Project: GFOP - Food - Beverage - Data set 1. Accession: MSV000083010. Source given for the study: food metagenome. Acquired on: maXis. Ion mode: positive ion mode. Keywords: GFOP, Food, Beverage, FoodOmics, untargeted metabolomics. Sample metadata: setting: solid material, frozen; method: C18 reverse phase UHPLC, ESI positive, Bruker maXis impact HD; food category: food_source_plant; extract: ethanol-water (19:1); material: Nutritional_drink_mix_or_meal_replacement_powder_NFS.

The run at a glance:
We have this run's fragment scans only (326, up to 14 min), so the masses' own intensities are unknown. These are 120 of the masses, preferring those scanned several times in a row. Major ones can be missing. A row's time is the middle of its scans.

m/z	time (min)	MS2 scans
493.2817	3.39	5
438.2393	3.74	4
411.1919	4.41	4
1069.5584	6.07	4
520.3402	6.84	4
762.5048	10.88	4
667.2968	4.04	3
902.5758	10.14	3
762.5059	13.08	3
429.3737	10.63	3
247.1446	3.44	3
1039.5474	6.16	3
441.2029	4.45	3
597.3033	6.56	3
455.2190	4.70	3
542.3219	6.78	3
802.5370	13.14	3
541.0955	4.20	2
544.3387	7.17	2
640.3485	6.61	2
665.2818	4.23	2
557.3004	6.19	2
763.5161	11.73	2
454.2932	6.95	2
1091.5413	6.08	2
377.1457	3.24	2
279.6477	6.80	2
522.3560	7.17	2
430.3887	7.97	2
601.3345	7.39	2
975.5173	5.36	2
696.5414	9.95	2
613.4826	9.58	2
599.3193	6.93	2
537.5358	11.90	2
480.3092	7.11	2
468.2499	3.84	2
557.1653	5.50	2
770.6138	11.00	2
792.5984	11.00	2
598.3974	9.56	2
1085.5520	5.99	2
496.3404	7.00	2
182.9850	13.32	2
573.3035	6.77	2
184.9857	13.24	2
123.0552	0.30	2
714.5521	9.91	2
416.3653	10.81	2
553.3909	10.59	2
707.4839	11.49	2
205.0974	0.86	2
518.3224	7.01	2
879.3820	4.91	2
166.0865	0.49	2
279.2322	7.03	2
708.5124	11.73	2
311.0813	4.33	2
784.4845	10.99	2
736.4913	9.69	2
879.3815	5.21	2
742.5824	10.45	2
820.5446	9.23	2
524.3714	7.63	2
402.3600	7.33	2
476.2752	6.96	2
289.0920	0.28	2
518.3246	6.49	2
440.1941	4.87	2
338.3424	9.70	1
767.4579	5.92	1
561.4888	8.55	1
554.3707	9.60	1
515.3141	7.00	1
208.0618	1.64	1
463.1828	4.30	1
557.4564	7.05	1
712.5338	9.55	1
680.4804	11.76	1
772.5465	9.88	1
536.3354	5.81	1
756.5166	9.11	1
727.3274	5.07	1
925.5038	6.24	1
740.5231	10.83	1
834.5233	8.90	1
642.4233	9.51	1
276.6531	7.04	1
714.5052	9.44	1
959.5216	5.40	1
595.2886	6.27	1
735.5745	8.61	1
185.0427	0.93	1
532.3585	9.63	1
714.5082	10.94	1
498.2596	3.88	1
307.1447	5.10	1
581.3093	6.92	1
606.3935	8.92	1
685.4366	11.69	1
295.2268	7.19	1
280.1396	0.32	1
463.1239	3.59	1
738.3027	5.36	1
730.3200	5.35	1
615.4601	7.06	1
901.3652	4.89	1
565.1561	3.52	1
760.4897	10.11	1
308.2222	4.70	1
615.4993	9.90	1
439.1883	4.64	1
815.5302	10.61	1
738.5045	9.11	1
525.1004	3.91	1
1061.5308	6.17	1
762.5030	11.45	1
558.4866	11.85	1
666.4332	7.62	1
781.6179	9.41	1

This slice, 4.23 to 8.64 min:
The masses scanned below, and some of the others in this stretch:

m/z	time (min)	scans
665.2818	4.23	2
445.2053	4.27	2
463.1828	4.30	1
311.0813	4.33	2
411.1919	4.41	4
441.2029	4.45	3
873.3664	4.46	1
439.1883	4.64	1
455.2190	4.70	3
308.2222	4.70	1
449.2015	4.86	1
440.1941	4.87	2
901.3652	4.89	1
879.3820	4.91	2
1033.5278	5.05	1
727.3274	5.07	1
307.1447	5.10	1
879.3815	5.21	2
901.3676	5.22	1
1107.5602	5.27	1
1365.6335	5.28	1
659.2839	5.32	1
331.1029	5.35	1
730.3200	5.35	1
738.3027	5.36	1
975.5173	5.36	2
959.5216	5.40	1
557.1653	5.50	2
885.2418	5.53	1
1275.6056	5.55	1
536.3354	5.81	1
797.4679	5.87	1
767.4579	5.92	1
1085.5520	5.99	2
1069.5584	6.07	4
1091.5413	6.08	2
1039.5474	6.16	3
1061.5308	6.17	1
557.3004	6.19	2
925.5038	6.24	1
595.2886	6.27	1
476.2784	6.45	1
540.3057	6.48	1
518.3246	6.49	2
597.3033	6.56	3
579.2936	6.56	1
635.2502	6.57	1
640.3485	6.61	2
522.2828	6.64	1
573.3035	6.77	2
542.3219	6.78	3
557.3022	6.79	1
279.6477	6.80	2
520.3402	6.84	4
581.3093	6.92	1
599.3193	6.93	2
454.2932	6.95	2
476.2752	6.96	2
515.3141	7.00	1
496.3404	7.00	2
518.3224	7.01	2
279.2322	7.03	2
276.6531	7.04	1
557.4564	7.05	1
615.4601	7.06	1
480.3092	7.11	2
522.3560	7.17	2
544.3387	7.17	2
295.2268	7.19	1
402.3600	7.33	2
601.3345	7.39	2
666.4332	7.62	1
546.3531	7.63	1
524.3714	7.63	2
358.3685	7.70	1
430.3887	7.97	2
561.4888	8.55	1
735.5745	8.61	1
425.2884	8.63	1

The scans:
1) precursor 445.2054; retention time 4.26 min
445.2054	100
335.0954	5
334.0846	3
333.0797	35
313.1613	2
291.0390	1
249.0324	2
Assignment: [M+Na]+ of C19H34O10; a weak lead is 1-Octen-3-yl primeveroside, C=CC(CCCCC)OC1OC(COC2OCC(O)C(O)C2O)C(O)C(O)C1O or something close to it. Confidence 0.63. Class: Fatty Acyls.
Ranked candidates for C19H34O10 [M+Na]+: 34% 1-Octen-3-yl primeveroside, C=CC(CCCCC)OC1OC(COC2OCC(O)C(O)C2O)C(O)C(O)C1O | 66% other
Peak formulas, by exact mass: m/z 445.2054 precursor | m/z 335.0954 C11H20NaO10+ | m/z 333.0797 C11H18NaO10+

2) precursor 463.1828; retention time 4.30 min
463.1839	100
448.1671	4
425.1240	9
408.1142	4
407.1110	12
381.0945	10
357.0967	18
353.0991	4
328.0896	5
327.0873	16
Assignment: Tentative composition C21H27N4O8+. Another ion of the same compound would help confirm this.

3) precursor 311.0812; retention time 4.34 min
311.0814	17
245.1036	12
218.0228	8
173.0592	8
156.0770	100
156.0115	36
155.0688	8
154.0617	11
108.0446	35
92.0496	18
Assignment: Likely Sulfadimethoxine, COc1cc(NS(=O)(=O)c2ccc(N)cc2)nc(OC)n1 (C12H14N4O4S, [M+H]+). Confidence 0.79. Class: Benzene and substituted derivatives.
Ranked candidates for C12H14N4O4S [M+H]+: 79% Sulfadimethoxine, COc1cc(NS(=O)(=O)c2ccc(N)cc2)nc(OC)n1 | 9% sulphamoprine, COc1cc(OC)nc(NS(=O)(=O)c2ccc(N)cc2)n1 | 5% Sulfadoxine, COc1ncnc(NS(=O)(=O)c2ccc(N)cc2)c1OC | 7% other
Peak formulas, by exact mass: m/z 311.0814 precursor | m/z 245.1036 C12H13N4O2+ loss of H2O2S | m/z 218.0228 C6H8N3O4S+ loss of C6H7N | m/z 156.0770 C6H10N3O2+ | m/z 156.0115 C6H6NO2S+ | m/z 154.0617 C6H8N3O2+ | m/z 108.0446 C6H6NO+ | m/z 92.0496 C6H6N+

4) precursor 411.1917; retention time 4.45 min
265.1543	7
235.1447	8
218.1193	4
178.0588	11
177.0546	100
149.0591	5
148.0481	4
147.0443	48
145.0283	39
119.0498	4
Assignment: Likely COc1cc(C=CC(=O)NCCCCNC(=O)C=Cc2ccc(O)cc2)ccc1O (C23H26N2O5, [M+H]+). Confidence 0.73. Class: Cinnamic acids and derivatives.
Ranked candidates for C23H26N2O5 [M+H]+: 73% COc1cc(C=CC(=O)NCCCCNC(=O)C=Cc2ccc(O)cc2)ccc1O | 4% Coumaroyl feruloylputrescine, COc1cc(C=CC(=O)N(CCCCN)C(=O)C=Cc2ccc(O)cc2)ccc1O | 23% other
Peak formulas, by exact mass: m/z 265.1543 C14H21N2O3+ | m/z 235.1447 C13H19N2O2+ | m/z 177.0546 C10H9O3+ feruloyl acylium | m/z 149.0591 C9H9O2+ | m/z 147.0443 C9H7O2+ coumaroyl acylium | m/z 145.0283 C9H5O2+ | m/z 119.0498 C8H7O+

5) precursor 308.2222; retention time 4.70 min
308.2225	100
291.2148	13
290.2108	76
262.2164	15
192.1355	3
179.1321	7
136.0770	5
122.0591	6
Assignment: The ion is C18H30NO3+. A better scan would help confirm this. Confidence 0.97.
Peak formulas, by exact mass: m/z 308.2225 precursor | m/z 290.2108 C18H28NO2+ loss of H2O | m/z 262.2164 C17H28NO+ loss of CH2O2

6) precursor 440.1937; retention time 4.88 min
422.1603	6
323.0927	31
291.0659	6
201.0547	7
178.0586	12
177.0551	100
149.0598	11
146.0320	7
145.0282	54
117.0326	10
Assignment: Likely metal adduct ion. Confidence 0.59.

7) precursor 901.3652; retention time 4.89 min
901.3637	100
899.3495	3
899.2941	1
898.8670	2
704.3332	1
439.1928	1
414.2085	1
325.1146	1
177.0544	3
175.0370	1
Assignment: Tentative composition C48H54N4NaO12+. Another ion of the same compound would help confirm this. Confidence 0.72.
Peak formulas, by exact mass: m/z 901.3637 precursor | m/z 414.2085 C15H32N3O10+ | m/z 325.1146 C13H17N4O6+ | m/z 177.0544 C10H9O3+ | m/z 175.0370 C8H8NaO3+

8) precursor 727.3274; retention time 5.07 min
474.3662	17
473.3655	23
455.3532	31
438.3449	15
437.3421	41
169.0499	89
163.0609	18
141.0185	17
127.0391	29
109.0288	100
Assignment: Fragments with one fitting formula: 169.0499 C8H9O4+, 141.0185 C6H5O4+, 127.0391 C6H7O3+, 109.0288 C6H5O2+.

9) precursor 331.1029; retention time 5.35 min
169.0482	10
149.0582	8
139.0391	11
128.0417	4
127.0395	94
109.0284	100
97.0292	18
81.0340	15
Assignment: The ion is C14H19O9+. Confidence 1.00. Class: Carboxylic acids and derivatives.
Ranked candidates for C14H20O10 [M+H-H2O]+: 18% CC(=O)OCC1OC(O)C(OC(C)=O)C(OC(C)=O)C1OC(C)=O | 82% other
Peak formulas, by exact mass: m/z 139.0391 C7H7O3+ | m/z 127.0395 C6H7O3+ | m/z 109.0284 C6H5O2+ | m/z 97.0292 C5H5O2+ | m/z 81.0340 C5H5O+

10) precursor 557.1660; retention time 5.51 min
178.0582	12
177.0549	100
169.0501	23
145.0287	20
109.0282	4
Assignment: The ion is C28H29O12+. Confidence 0.91. Class: Cinnamic acids and derivatives.
Peak formulas, by exact mass: m/z 177.0549 C10H9O3+ | m/z 169.0501 C8H9O4+ | m/z 145.0287 C9H5O2+ | m/z 109.0282 C6H5O2+

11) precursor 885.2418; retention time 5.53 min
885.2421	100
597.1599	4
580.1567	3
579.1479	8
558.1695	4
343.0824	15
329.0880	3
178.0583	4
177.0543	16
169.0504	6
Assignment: COc1cc(C=CC(=O)OCC2OC(COC(C)=O)(OC3OC(COC(C)=O)C(OC(C)=O)C(O)C3OC(C)=O)C(OC(=O)C=Cc3ccc(O)c(OC)c3)C2O)ccc1O or a close isomer (C40H46O21, [M+Na]+). Confidence 0.94. Class: Carboxylic acids and derivatives.
Ranked candidates for C40H46O21 [M+Na]+: 17% COc1cc(C=CC(=O)OCC2OC(COC(C)=O)(OC3OC(COC(C)=O)C(OC(C)=O)C(O)C3OC(C)=O)C(OC(=O)C=Cc3ccc(O)c(OC)c3)C2O)ccc1O | 10% COc1cc(C=CC(=O)OCC2OC(COC(C)=O)(OC3OC(COC(C)=O)C(O)C(OC(C)=O)C3OC(C)=O)C(OC(=O)C=Cc3ccc(O)c(OC)c3)C2O)ccc1O | 6% COc1cc(C=CC(=O)OCC2OC(COC(C)=O)(OC3OC(COC(C)=O)C(OC(C)=O)C(OC(C)=O)C3O)C(OC(=O)C=Cc3ccc(O)c(OC)c3)C2O)ccc1O | 4% COc1cc(C=CC(=O)OCC2OC(CO)(OC3OC(COC(C)=O)C(OC(C)=O)C(O)C3OC(C)=O)C(OC(=O)C=Cc3ccc(OC(C)=O)c(OC)c3)C2O)ccc1O (in silico) | 63% other
Peak formulas, by exact mass: m/z 885.2421 precursor | m/z 579.1479 C28H28NaO12+ | m/z 558.1695 C26H31NaO12+• | m/z 343.0824 C18H15O7+ | m/z 177.0543 C10H9O3+ | m/z 169.0504 C8H9O4+

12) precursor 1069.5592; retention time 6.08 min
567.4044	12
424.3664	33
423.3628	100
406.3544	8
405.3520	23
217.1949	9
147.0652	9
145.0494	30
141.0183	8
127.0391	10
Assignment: [M+H]+ of C54H84O21; probably Soyasaponin bg, CC1=C(O)C(=O)CC(OC2CC(C)(C)CC3C4=CCC5C6(C)CCC(OC7OC(C(=O)O)C(O)C(O)C7OC7OC(CO)C(O)C(O)C7OC7OC(C)C(O)C(O)C7O)C(C)(CO)C6CCC5(C)C4(C)CCC23C)O1 or a near isomer. Confidence 0.72.
Peak formulas, by exact mass: m/z 423.3628 C30H47O+ | m/z 405.3520 C30H45+ | m/z 217.1949 C16H25+ | m/z 147.0652 C6H11O4+ | m/z 145.0494 C6H9O4+ | m/z 141.0183 C6H5O4+ | m/z 127.0391 C6H7O3+

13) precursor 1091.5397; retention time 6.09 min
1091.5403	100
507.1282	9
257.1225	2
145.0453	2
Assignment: Appears at about the same time as scan 12, and together they fit one molecule, C54H84O21, as [M+H]+ there and [M+Na]+ here. [M+Na]+ of C54H84O21; probably Soyasaponin bg, CC1=C(O)C(=O)CC(OC2CC(C)(C)CC3C4=CCC5C6(C)CCC(OC7OC(C(=O)O)C(O)C(O)C7OC7OC(CO)C(O)C(O)C7OC7OC(C)C(O)C(O)C7O)C(C)(CO)C6CCC5(C)C4(C)CCC23C)O1 or a near isomer. Confidence 0.77. Class: Prenol lipids.
Peak formulas, by exact mass: m/z 1091.5403 precursor | m/z 507.1282 C27H23O10+ | m/z 257.1225 C9H21O8+

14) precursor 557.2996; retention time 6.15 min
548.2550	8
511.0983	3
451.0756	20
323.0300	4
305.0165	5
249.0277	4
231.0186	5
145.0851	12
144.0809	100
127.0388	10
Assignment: Tentative composition C34H41N2O5+. A better scan would help confirm this. Confidence 0.65.
Ranked candidates for C34H40N2O5 [M+H]+: 24% Chaetoglobosin K, CCC1C2C(C(C)c3c[nH]c4ccccc34)N=C(O)C23C(=O)C=CC(=O)C(O)C(C)=CC(C)CC=CC3C2OC12C | 8% CCC1C2C(C(C)c3c[nH]c4ccccc34)NC(=O)C23C(=O)CC2C(=O)C(O)=C(C)C2C(C)CC=CC3C2OC12C | 7% CCC1C(C)=C(O)C2C=CCC(C)C=C(C)C(O)C(=O)C=CC(=O)C23C(=O)NC(C(C)c2c[nH]c4ccccc24)C13 | 61% other
Peak formulas, by exact mass: m/z 144.0809 C10H10N+ | m/z 127.0388 C6H7O3+

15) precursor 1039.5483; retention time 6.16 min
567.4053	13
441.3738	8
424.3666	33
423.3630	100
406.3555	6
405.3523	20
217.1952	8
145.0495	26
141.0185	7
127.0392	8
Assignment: [M+H]+ of C53H82O20; probably 3-Rha(1-2)Ara(1-2)GluA-22-DDMP Soyasaponenol B (NMR), CC1=C(O)C(=O)CC(OC2CC(C)(C)CC3C4=CCC5C6(C)CCC(OC7OC(C(=O)O)C(O)C(O)C7OC7OCC(O)C(O)C7OC7OC(C)C(O)C(O)C7O)C(C)(CO)C6CCC5(C)C4(C)CCC23C)O1 or a near isomer. Confidence 0.80.
Peak formulas, by exact mass: m/z 441.3738 C30H49O2+ | m/z 423.3630 C30H47O+ | m/z 405.3523 C30H45+ | m/z 217.1952 C16H25+ | m/z 145.0495 C6H9O4+ | m/z 141.0185 C6H5O4+ | m/z 127.0392 C6H7O3+

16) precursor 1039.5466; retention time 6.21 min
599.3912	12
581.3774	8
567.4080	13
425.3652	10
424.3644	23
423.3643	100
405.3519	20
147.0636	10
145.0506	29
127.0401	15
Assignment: Tentative composition C53H83O20+. Another ion of the same compound would help confirm this.

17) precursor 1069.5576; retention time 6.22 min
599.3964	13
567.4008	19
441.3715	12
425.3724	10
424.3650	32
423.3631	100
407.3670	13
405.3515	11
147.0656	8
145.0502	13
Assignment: [M+H]+ of C54H84O21; a weak lead is Soyasaponin bg, CC1=C(O)C(=O)CC(OC2CC(C)(C)CC3C4=CCC5C6(C)CCC(OC7OC(C(=O)O)C(O)C(O)C7OC7OC(CO)C(O)C(O)C7OC7OC(C)C(O)C(O)C7O)C(C)(CO)C6CCC5(C)C4(C)CCC23C)O1 or something close to it. Confidence 0.69.
Peak formulas, by exact mass: m/z 599.3964 C36H55O7+ | m/z 423.3631 C30H47O+ | m/z 407.3670 C30H47+ | m/z 405.3515 C30H45+ | m/z 147.0656 C6H11O4+ | m/z 145.0502 C6H9O4+

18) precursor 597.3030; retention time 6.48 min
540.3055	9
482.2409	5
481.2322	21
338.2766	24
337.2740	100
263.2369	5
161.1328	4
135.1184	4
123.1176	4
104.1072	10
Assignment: A weak lead: LPI 18:2, C27H49O12P, [M+H]+. Confidence 0.54.
Peak formulas, by exact mass: m/z 337.2740 C21H37O3+ | m/z 263.2369 C18H31O+ | m/z 123.1176 C9H15+

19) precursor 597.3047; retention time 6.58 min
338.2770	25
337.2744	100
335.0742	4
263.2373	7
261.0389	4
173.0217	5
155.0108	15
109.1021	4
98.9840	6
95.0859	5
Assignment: A weak lead: LPI 18:2, C27H49O12P, [M+H]+. Confidence 0.67.
Peak formulas, by exact mass: m/z 337.2744 C21H37O3+ | m/z 263.2373 C18H31O+ | m/z 173.0217 C3H10O6P+ | m/z 155.0108 C3H8O5P+ | m/z 109.1021 C8H13+ | m/z 98.9840 H4O4P+ | m/z 95.0859 C7H11+

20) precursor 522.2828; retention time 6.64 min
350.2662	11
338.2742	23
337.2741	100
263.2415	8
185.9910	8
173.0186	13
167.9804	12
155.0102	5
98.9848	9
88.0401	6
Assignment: The ion is C24H45NO9P+. Confidence 1.00. Class: Glycerophospholipids.
Peak formulas, by exact mass: m/z 337.2741 C21H37O3+ | m/z 155.0102 C3H8O5P+ | m/z 98.9848 H4O4P+ | m/z 88.0401 C3H6NO2+

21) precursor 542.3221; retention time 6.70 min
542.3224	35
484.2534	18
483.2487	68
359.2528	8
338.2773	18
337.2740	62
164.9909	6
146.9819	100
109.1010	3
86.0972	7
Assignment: Likely formula C26H50NO7P ([M+Na]+, ion C26H50NNaO7P+). Confidence 1.00. Class: Glycerophospholipids.
Peak formulas, by exact mass: m/z 542.3224 precursor | m/z 483.2487 C23H41NaO7P+ loss of C3H9N | m/z 337.2740 C21H37O3+ | m/z 146.9819 C2H5NaO4P+ | m/z 86.0972 C5H12N+

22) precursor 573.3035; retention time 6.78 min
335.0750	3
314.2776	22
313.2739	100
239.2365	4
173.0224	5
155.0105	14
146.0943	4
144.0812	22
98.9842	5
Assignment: Probably LPI 16:0, C25H49O12P, as [M+H]+. Confidence 0.88.
Peak formulas, by exact mass: m/z 313.2739 C19H37O3+ | m/z 155.0105 C3H8O5P+ | m/z 98.9842 H4O4P+

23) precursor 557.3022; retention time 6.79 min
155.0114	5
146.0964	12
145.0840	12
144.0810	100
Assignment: The ion is C34H41N2O5+. Confidence 0.99.
Peak formulas, by exact mass: m/z 146.0964 C10H12N+ | m/z 144.0810 C10H10N+

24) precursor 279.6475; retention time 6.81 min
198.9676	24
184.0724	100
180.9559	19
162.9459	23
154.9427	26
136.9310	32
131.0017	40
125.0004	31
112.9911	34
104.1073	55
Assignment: No annotation.

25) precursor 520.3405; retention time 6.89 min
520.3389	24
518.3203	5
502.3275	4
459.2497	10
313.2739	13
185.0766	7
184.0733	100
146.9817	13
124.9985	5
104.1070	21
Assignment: Appears at about the same time as scan 21, and together they fit one molecule, C26H50NO7P, as [M+Na]+ there and [M+H]+ here. A weak lead: LPC 18:2, C26H50NO7P, [M+H]+. Confidence 0.54.
Peak formulas, by exact mass: m/z 520.3389 precursor | m/z 313.2739 C19H37O3+ | m/z 184.0733 C5H15NO4P+ | m/z 104.1070 C5H14NO+

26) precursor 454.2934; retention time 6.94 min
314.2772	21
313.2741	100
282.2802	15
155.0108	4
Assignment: Fragments are those of a lysophosphatidylethanolamine. Mass fits LPE 16:0, C21H44NO7P, as [M+H]+. The spectrum gives chain length, not branching or attachment site.
Peak formulas, by exact mass: m/z 313.2741 C19H37O3+ | m/z 282.2802 C18H36NO+

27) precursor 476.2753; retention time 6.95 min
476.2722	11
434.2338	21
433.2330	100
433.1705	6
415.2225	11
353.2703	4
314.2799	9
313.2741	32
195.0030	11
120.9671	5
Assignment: Appears at about the same time as scan 26, and together they fit one molecule, C21H44NO7P, as [M+H]+ there and [M+Na]+ here. C21H44NO7P, seen as [M+Na]+: LPE 16:0. Branching and the place of the chain on the backbone are not determined.
Peak formulas, by exact mass: m/z 476.2722 precursor | m/z 433.2330 C19H39NaO7P+ loss of C2H5N | m/z 415.2225 C19H37NaO6P+ loss of C2H7NO | m/z 313.2741 C19H37O3+ | m/z 195.0030 C3H9NaO6P+

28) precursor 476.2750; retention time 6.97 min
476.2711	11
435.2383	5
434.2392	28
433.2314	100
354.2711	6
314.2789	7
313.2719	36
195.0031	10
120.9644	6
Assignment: Elutes with scan 26, and together they fit one molecule, C21H44NO7P, as [M+H]+ there and [M+Na]+ here. A weak lead: LPE 16:0, C21H44NO7P, [M+Na]+.

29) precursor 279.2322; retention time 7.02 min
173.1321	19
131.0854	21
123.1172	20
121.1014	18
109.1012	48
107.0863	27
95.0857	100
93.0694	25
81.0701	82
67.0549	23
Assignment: Probably FA 18:3, C18H30O2, as [M+H]+. Confidence 0.81.
Peak formulas, by exact mass: m/z 131.0854 C10H11+ | m/z 123.1172 C9H15+ | m/z 121.1014 C9H13+ | m/z 109.1012 C8H13+ | m/z 107.0863 C8H11+ | m/z 95.0857 C7H11+ | m/z 93.0694 C7H9+ | m/z 81.0701 C6H9+ | m/z 67.0549 C5H7+

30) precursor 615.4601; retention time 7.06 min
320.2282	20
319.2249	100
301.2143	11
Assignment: The ion is C36H64NaO6+. Confidence 0.96. Class: Fatty Acyls.
Peak formulas, by exact mass: m/z 319.2249 C18H32NaO3+ | m/z 301.2143 C18H30NaO2+

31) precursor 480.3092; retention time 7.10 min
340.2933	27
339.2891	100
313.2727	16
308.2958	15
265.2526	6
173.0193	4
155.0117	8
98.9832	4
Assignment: Level 3: LPE 18:1 | C23H46NO7P | [M+H]+.
Peak formulas, by exact mass: m/z 339.2891 C21H39O3+ | m/z 308.2958 C20H38NO+ | m/z 265.2526 C18H33O+

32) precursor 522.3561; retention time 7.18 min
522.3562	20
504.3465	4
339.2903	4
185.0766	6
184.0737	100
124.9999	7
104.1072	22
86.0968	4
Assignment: lysophosphatidylcholine; LPC 18:1; C26H52NO7P; [M+H]+. The chain is known only by its carbons and double bonds.
Peak formulas, by exact mass: m/z 522.3562 precursor | m/z 504.3465 C26H51NO6P+ loss of H2O | m/z 339.2903 C21H39O3+ | m/z 184.0737 C5H15NO4P+ | m/z 124.9999 C2H6O4P+ | m/z 104.1072 C5H14NO+

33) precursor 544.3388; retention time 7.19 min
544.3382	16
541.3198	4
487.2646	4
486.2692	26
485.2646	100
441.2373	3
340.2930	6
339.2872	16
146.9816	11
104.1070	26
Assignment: Elutes with scan 32, and the two masses fit one molecule, C26H52NO7P, as [M+H]+ there and [M+Na]+ here. That would make the ion C26H52NNaO7P+.
Peak formulas, by exact mass: m/z 544.3382 precursor | m/z 485.2646 C23H43NaO7P+ loss of C3H9N | m/z 339.2872 C19H40NaO3+ | m/z 146.9816 C2H5NaO4P+ | m/z 104.1070 C5H14NO+

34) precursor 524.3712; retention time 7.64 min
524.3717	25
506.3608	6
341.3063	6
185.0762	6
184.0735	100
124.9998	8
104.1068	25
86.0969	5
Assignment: LPC 18:0, C26H54NO7P, [M+H]+; lysophosphatidylcholine by its class-specific fragments.
Peak formulas, by exact mass: m/z 524.3717 precursor | m/z 506.3608 C26H53NO6P+ loss of H2O | m/z 341.3063 C21H41O3+ | m/z 184.0735 C5H15NO4P+ | m/z 124.9998 C2H6O4P+ | m/z 104.1068 C5H14NO+ | m/z 86.0969 C5H12N+

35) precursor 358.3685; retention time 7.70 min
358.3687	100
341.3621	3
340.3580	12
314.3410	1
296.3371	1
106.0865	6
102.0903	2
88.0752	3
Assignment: The ion is C22H48NO2+. Confidence 1.00.
Peak formulas, by exact mass: m/z 358.3687 precursor | m/z 340.3580 C22H46NO+ loss of H2O

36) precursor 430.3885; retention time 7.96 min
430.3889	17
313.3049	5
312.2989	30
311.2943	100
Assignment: [M]+ of C25H52NO4; a weak lead is bis(2-hydroxyethyl)-methyl-(2-octadecanoyloxyethyl)azanium, CCCCCCCCCCCCCCCCCC(=O)OCC[N+](C)(CCO)CCO or something close to it. Confidence 0.62.
Peak formulas, by exact mass: m/z 430.3889 precursor | m/z 311.2943 C20H39O2+

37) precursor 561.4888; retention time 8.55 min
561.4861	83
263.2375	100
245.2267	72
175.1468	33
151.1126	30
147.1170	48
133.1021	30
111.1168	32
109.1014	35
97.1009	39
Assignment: The ion is C36H65O4+. Confidence 1.00. Class: Fatty Acyls.
Peak formulas, by exact mass: m/z 561.4861 precursor | m/z 263.2375 C18H31O+ | m/z 245.2267 C18H29+ | m/z 151.1126 C10H15O+ | m/z 147.1170 C11H15+ | m/z 133.1021 C10H13+ | m/z 111.1168 C8H15+ | m/z 109.1014 C8H13+ | m/z 97.1009 C7H13+

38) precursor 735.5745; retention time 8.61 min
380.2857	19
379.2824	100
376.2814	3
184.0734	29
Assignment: The ion is C42H80NaO8+. Confidence 0.95.
Peak formulas, by exact mass: m/z 379.2824 C21H40NaO4+

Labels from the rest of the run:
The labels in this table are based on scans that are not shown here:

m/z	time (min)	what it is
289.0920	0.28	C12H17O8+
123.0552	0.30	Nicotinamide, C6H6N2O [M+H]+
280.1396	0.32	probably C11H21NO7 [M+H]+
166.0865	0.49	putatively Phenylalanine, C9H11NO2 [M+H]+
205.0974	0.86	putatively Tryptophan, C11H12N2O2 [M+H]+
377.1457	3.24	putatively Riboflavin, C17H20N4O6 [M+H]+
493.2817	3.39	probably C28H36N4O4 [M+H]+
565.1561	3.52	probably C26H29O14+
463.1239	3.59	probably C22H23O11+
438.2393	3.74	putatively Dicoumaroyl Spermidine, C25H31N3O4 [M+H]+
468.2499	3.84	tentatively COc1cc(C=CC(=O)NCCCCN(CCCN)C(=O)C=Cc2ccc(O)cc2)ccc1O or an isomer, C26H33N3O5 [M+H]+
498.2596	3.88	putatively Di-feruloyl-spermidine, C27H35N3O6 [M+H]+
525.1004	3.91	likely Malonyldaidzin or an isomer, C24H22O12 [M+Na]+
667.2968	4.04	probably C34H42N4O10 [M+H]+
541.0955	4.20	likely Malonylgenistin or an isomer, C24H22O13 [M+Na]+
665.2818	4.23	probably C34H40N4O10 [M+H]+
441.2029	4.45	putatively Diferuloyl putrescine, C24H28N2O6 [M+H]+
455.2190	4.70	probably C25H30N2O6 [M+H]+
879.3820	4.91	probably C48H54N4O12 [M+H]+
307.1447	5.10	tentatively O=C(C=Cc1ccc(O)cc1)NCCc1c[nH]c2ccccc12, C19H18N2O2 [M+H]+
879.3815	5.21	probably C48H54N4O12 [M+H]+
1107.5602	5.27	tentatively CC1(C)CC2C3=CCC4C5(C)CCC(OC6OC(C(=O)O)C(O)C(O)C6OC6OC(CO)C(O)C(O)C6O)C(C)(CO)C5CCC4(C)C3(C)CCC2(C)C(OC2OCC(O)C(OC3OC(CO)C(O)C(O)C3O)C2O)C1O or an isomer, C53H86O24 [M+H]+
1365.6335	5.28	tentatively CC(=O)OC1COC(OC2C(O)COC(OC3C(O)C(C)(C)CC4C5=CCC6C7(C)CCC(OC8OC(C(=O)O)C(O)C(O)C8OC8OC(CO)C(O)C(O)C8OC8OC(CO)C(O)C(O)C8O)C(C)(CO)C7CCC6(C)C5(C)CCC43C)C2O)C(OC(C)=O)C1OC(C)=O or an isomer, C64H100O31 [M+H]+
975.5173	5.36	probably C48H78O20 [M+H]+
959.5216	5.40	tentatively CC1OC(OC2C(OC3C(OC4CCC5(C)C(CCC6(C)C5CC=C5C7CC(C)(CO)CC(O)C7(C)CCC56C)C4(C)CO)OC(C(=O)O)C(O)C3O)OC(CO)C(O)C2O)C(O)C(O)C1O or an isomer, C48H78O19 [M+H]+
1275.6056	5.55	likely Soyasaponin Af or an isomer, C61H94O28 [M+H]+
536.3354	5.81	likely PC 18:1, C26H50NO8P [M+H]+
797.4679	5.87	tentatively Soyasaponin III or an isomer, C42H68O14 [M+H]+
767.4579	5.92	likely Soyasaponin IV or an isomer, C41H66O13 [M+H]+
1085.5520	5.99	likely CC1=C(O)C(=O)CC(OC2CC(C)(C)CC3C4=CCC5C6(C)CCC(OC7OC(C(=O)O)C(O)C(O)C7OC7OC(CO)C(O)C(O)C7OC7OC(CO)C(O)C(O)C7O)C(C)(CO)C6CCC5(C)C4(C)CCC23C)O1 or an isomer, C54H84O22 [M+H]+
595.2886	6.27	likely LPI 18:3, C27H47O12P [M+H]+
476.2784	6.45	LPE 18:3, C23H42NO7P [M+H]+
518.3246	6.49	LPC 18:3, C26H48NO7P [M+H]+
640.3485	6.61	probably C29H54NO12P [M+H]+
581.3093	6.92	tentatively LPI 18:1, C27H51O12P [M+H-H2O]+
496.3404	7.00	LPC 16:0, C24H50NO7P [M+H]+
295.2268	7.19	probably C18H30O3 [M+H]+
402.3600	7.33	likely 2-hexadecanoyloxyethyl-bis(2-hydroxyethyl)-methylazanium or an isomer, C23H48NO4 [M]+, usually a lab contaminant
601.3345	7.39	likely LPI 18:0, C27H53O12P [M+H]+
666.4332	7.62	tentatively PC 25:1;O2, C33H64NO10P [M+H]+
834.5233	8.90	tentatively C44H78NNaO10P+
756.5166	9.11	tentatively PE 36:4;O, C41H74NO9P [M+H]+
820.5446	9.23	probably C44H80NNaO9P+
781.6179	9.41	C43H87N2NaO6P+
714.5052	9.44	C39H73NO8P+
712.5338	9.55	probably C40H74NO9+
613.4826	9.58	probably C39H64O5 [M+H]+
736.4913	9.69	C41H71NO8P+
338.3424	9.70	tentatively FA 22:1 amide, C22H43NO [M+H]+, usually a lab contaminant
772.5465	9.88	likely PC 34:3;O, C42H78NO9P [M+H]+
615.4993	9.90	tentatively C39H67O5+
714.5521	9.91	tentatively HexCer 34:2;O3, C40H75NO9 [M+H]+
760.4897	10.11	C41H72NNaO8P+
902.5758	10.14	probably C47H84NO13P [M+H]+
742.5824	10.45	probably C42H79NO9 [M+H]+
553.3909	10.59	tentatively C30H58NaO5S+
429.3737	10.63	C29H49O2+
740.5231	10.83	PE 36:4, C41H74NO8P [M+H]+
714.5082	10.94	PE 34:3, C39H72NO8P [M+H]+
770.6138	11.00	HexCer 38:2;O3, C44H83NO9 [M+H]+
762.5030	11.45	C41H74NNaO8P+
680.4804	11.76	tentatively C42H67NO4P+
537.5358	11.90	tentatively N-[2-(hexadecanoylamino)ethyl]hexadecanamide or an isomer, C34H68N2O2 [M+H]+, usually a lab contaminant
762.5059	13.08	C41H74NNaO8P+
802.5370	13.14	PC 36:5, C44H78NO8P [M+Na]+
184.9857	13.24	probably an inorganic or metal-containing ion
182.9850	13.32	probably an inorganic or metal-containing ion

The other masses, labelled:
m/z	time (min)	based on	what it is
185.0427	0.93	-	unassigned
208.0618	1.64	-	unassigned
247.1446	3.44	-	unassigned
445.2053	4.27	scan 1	tentatively 1-Octen-3-yl primeveroside or an isomer, C19H34O10 [M+Na]+
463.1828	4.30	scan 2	tentatively C21H27N4O8+
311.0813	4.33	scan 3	likely Sulfadimethoxine, C12H14N4O4S [M+H]+, often an added standard
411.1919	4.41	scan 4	likely COc1cc(C=CC(=O)NCCCCNC(=O)C=Cc2ccc(O)cc2)ccc1O, C23H26N2O5 [M+H]+
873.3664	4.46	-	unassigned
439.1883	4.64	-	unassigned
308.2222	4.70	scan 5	probably C18H30NO3+
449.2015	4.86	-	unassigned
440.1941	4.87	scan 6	probably a metal adduct ion
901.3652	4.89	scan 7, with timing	probably [M+Na]+ of the molecule that gives 879.3820 (C48H54N4O12)
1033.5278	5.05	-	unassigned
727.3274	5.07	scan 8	unassigned
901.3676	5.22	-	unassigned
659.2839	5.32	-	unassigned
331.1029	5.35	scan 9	C14H19O9+
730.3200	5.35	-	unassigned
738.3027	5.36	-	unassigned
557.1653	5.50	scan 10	C28H29O12+
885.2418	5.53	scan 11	COc1cc(C=CC(=O)OCC2OC(COC(C)=O)(OC3OC(COC(C)=O)C(OC(C)=O)C(O)C3OC(C)=O)C(OC(=O)C=Cc3ccc(O)c(OC)c3)C2O)ccc1O or an isomer, C40H46O21 [M+Na]+
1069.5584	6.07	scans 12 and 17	likely Soyasaponin bg or an isomer, C54H84O21 [M+H]+
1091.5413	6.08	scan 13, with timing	probably [M+Na]+ of the molecule that gives 1069.5584 (likely Soyasaponin bg or an isomer)
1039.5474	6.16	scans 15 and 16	likely 3-Rha(1-2)Ara(1-2)GluA-22-DDMP Soyasaponenol B (NMR) or an isomer, C53H82O20 [M+H]+
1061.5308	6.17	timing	probably [M+Na]+ of the molecule that gives 1039.5474 (C53H82O20)
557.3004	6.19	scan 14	tentatively C34H41N2O5+
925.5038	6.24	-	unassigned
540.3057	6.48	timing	probably [M+Na]+ of the molecule that gives 518.3246 (LPC 18:3)
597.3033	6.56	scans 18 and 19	tentatively LPI 18:2, C27H49O12P [M+H]+
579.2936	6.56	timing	probably [M+H-H2O]+ of the molecule that gives 597.3033 (tentatively LPI 18:2)
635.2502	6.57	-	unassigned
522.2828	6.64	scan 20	C24H45NO9P+
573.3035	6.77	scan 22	likely LPI 16:0, C25H49O12P [M+H]+
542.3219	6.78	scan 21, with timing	probably [M+Na]+ of the molecule that gives 520.3402 (tentatively LPC 18:2)
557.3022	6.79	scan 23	C34H41N2O5+
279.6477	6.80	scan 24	unassigned
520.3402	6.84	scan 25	tentatively LPC 18:2, C26H50NO7P [M+H]+
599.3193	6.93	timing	probably [M+H]+ of the molecule that gives 581.3093 (tentatively LPI 18:1)
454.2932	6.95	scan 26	LPE 16:0, C21H44NO7P [M+H]+
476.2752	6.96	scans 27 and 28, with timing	probably [M+Na]+ of the molecule that gives 454.2932 (LPE 16:0)
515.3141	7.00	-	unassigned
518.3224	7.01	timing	probably [M+Na]+ of the molecule that gives 496.3404 (LPC 16:0)
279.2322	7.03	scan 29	likely FA 18:3, C18H30O2 [M+H]+
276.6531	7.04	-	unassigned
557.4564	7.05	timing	probably [2M+H]+ of the molecule that gives 279.2322 (likely FA 18:3)
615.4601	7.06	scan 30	C36H64NaO6+
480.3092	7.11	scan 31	LPE 18:1, C23H46NO7P [M+H]+
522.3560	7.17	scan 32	LPC 18:1, C26H52NO7P [M+H]+
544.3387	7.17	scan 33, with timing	probably [M+Na]+ of the molecule that gives 522.3560 (LPC 18:1)
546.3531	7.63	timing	probably [M+Na]+ of the molecule that gives 524.3714 (LPC 18:0)
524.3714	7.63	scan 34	LPC 18:0, C26H54NO7P [M+H]+
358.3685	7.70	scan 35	C22H48NO2+
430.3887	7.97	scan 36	tentatively bis(2-hydroxyethyl)-methyl-(2-octadecanoyloxyethyl)azanium or an isomer, C25H52NO4 [M]+, usually a lab contaminant
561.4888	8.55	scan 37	C36H65O4+
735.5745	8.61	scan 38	C42H80NaO8+
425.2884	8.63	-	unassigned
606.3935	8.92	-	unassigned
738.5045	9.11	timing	probably [M+H-H2O]+ of the molecule that gives 756.5166 (tentatively PE 36:4;O)
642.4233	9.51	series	probably a PEG-type polymer or detergent, in a series with steps of C2H4O
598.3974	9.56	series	probably a PEG-type polymer or detergent, in a series with steps of C2H4O
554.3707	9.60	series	probably a PEG-type polymer or detergent, in a series with steps of C2H4O
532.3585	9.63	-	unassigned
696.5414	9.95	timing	probably [M+H-H2O]+ of the molecule that gives 714.5521 (tentatively HexCer 34:2;O3)
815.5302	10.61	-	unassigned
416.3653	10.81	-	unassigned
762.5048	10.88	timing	probably [M+Na]+ of the molecule that gives 740.5231 (PE 36:4)
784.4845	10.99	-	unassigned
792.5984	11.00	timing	probably [M+Na]+ of the molecule that gives 770.6138 (HexCer 38:2;O3)
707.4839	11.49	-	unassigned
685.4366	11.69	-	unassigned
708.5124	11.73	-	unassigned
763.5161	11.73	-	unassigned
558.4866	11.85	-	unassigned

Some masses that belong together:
- At 4.91 min, 2 masses probably come from one molecule, C48H54N4O12: 879.3820 [M+H]+ and 901.3652 [M+Na]+.
- At 6.07 min, 2 masses probably come from one molecule, likely Soyasaponin bg or an isomer (C54H84O21): 1069.5584 [M+H]+ and 1091.5413 [M+Na]+.
- At 6.16 min, 2 masses probably come from one molecule, likely 3-Rha(1-2)Ara(1-2)GluA-22-DDMP Soyasaponenol B (NMR) or an isomer (C53H82O20): 1039.5474 [M+H]+ and 1061.5308 [M+Na]+.
- At 6.49 min, 2 masses probably come from one molecule, LPC 18:3 (C26H48NO7P): 518.3246 [M+H]+ and 540.3057 [M+Na]+.
- At 6.56 min, 2 masses probably come from one molecule, tentatively LPI 18:2 (C27H49O12P): 597.3033 [M+H]+ and 579.2936 [M+H-H2O]+.
- At 6.84 min, 2 masses probably come from one molecule, tentatively LPC 18:2 (C26H50NO7P): 520.3402 [M+H]+ and 542.3219 [M+Na]+.
- At 6.92 min, 2 masses probably come from one molecule, tentatively LPI 18:1 (C27H51O12P): 581.3093 [M+H-H2O]+ and 599.3193 [M+H]+.
- At 6.95 min, 2 masses probably come from one molecule, LPE 16:0 (C21H44NO7P): 454.2932 [M+H]+ and 476.2752 [M+Na]+.
- At 7.00 min, 2 masses probably come from one molecule, LPC 16:0 (C24H50NO7P): 496.3404 [M+H]+ and 518.3224 [M+Na]+.
- At 7.03 min, 2 masses probably come from one molecule, likely FA 18:3 (C18H30O2): 279.2322 [M+H]+ and 557.4564 [2M+H]+.
- At 7.17 min, 2 masses probably come from one molecule, LPC 18:1 (C26H52NO7P): 522.3560 [M+H]+ and 544.3387 [M+Na]+.
- At 7.63 min, 2 masses probably come from one molecule, LPC 18:0 (C26H54NO7P): 524.3714 [M+H]+ and 546.3531 [M+Na]+.
- At 9.11 min, 2 masses probably come from one molecule, tentatively PE 36:4;O (C41H74NO9P): 756.5166 [M+H]+ and 738.5045 [M+H-H2O]+.
- At 9.91 min, 2 masses probably come from one molecule, tentatively HexCer 34:2;O3 (C40H75NO9): 714.5521 [M+H]+ and 696.5414 [M+H-H2O]+.
- At 10.83 min, 2 masses probably come from one molecule, PE 36:4 (C41H74NO8P): 740.5231 [M+H]+ and 762.5048 [M+Na]+.
- At 11.00 min, 2 masses probably come from one molecule, HexCer 38:2;O3 (C44H83NO9): 770.6138 [M+H]+ and 792.5984 [M+Na]+.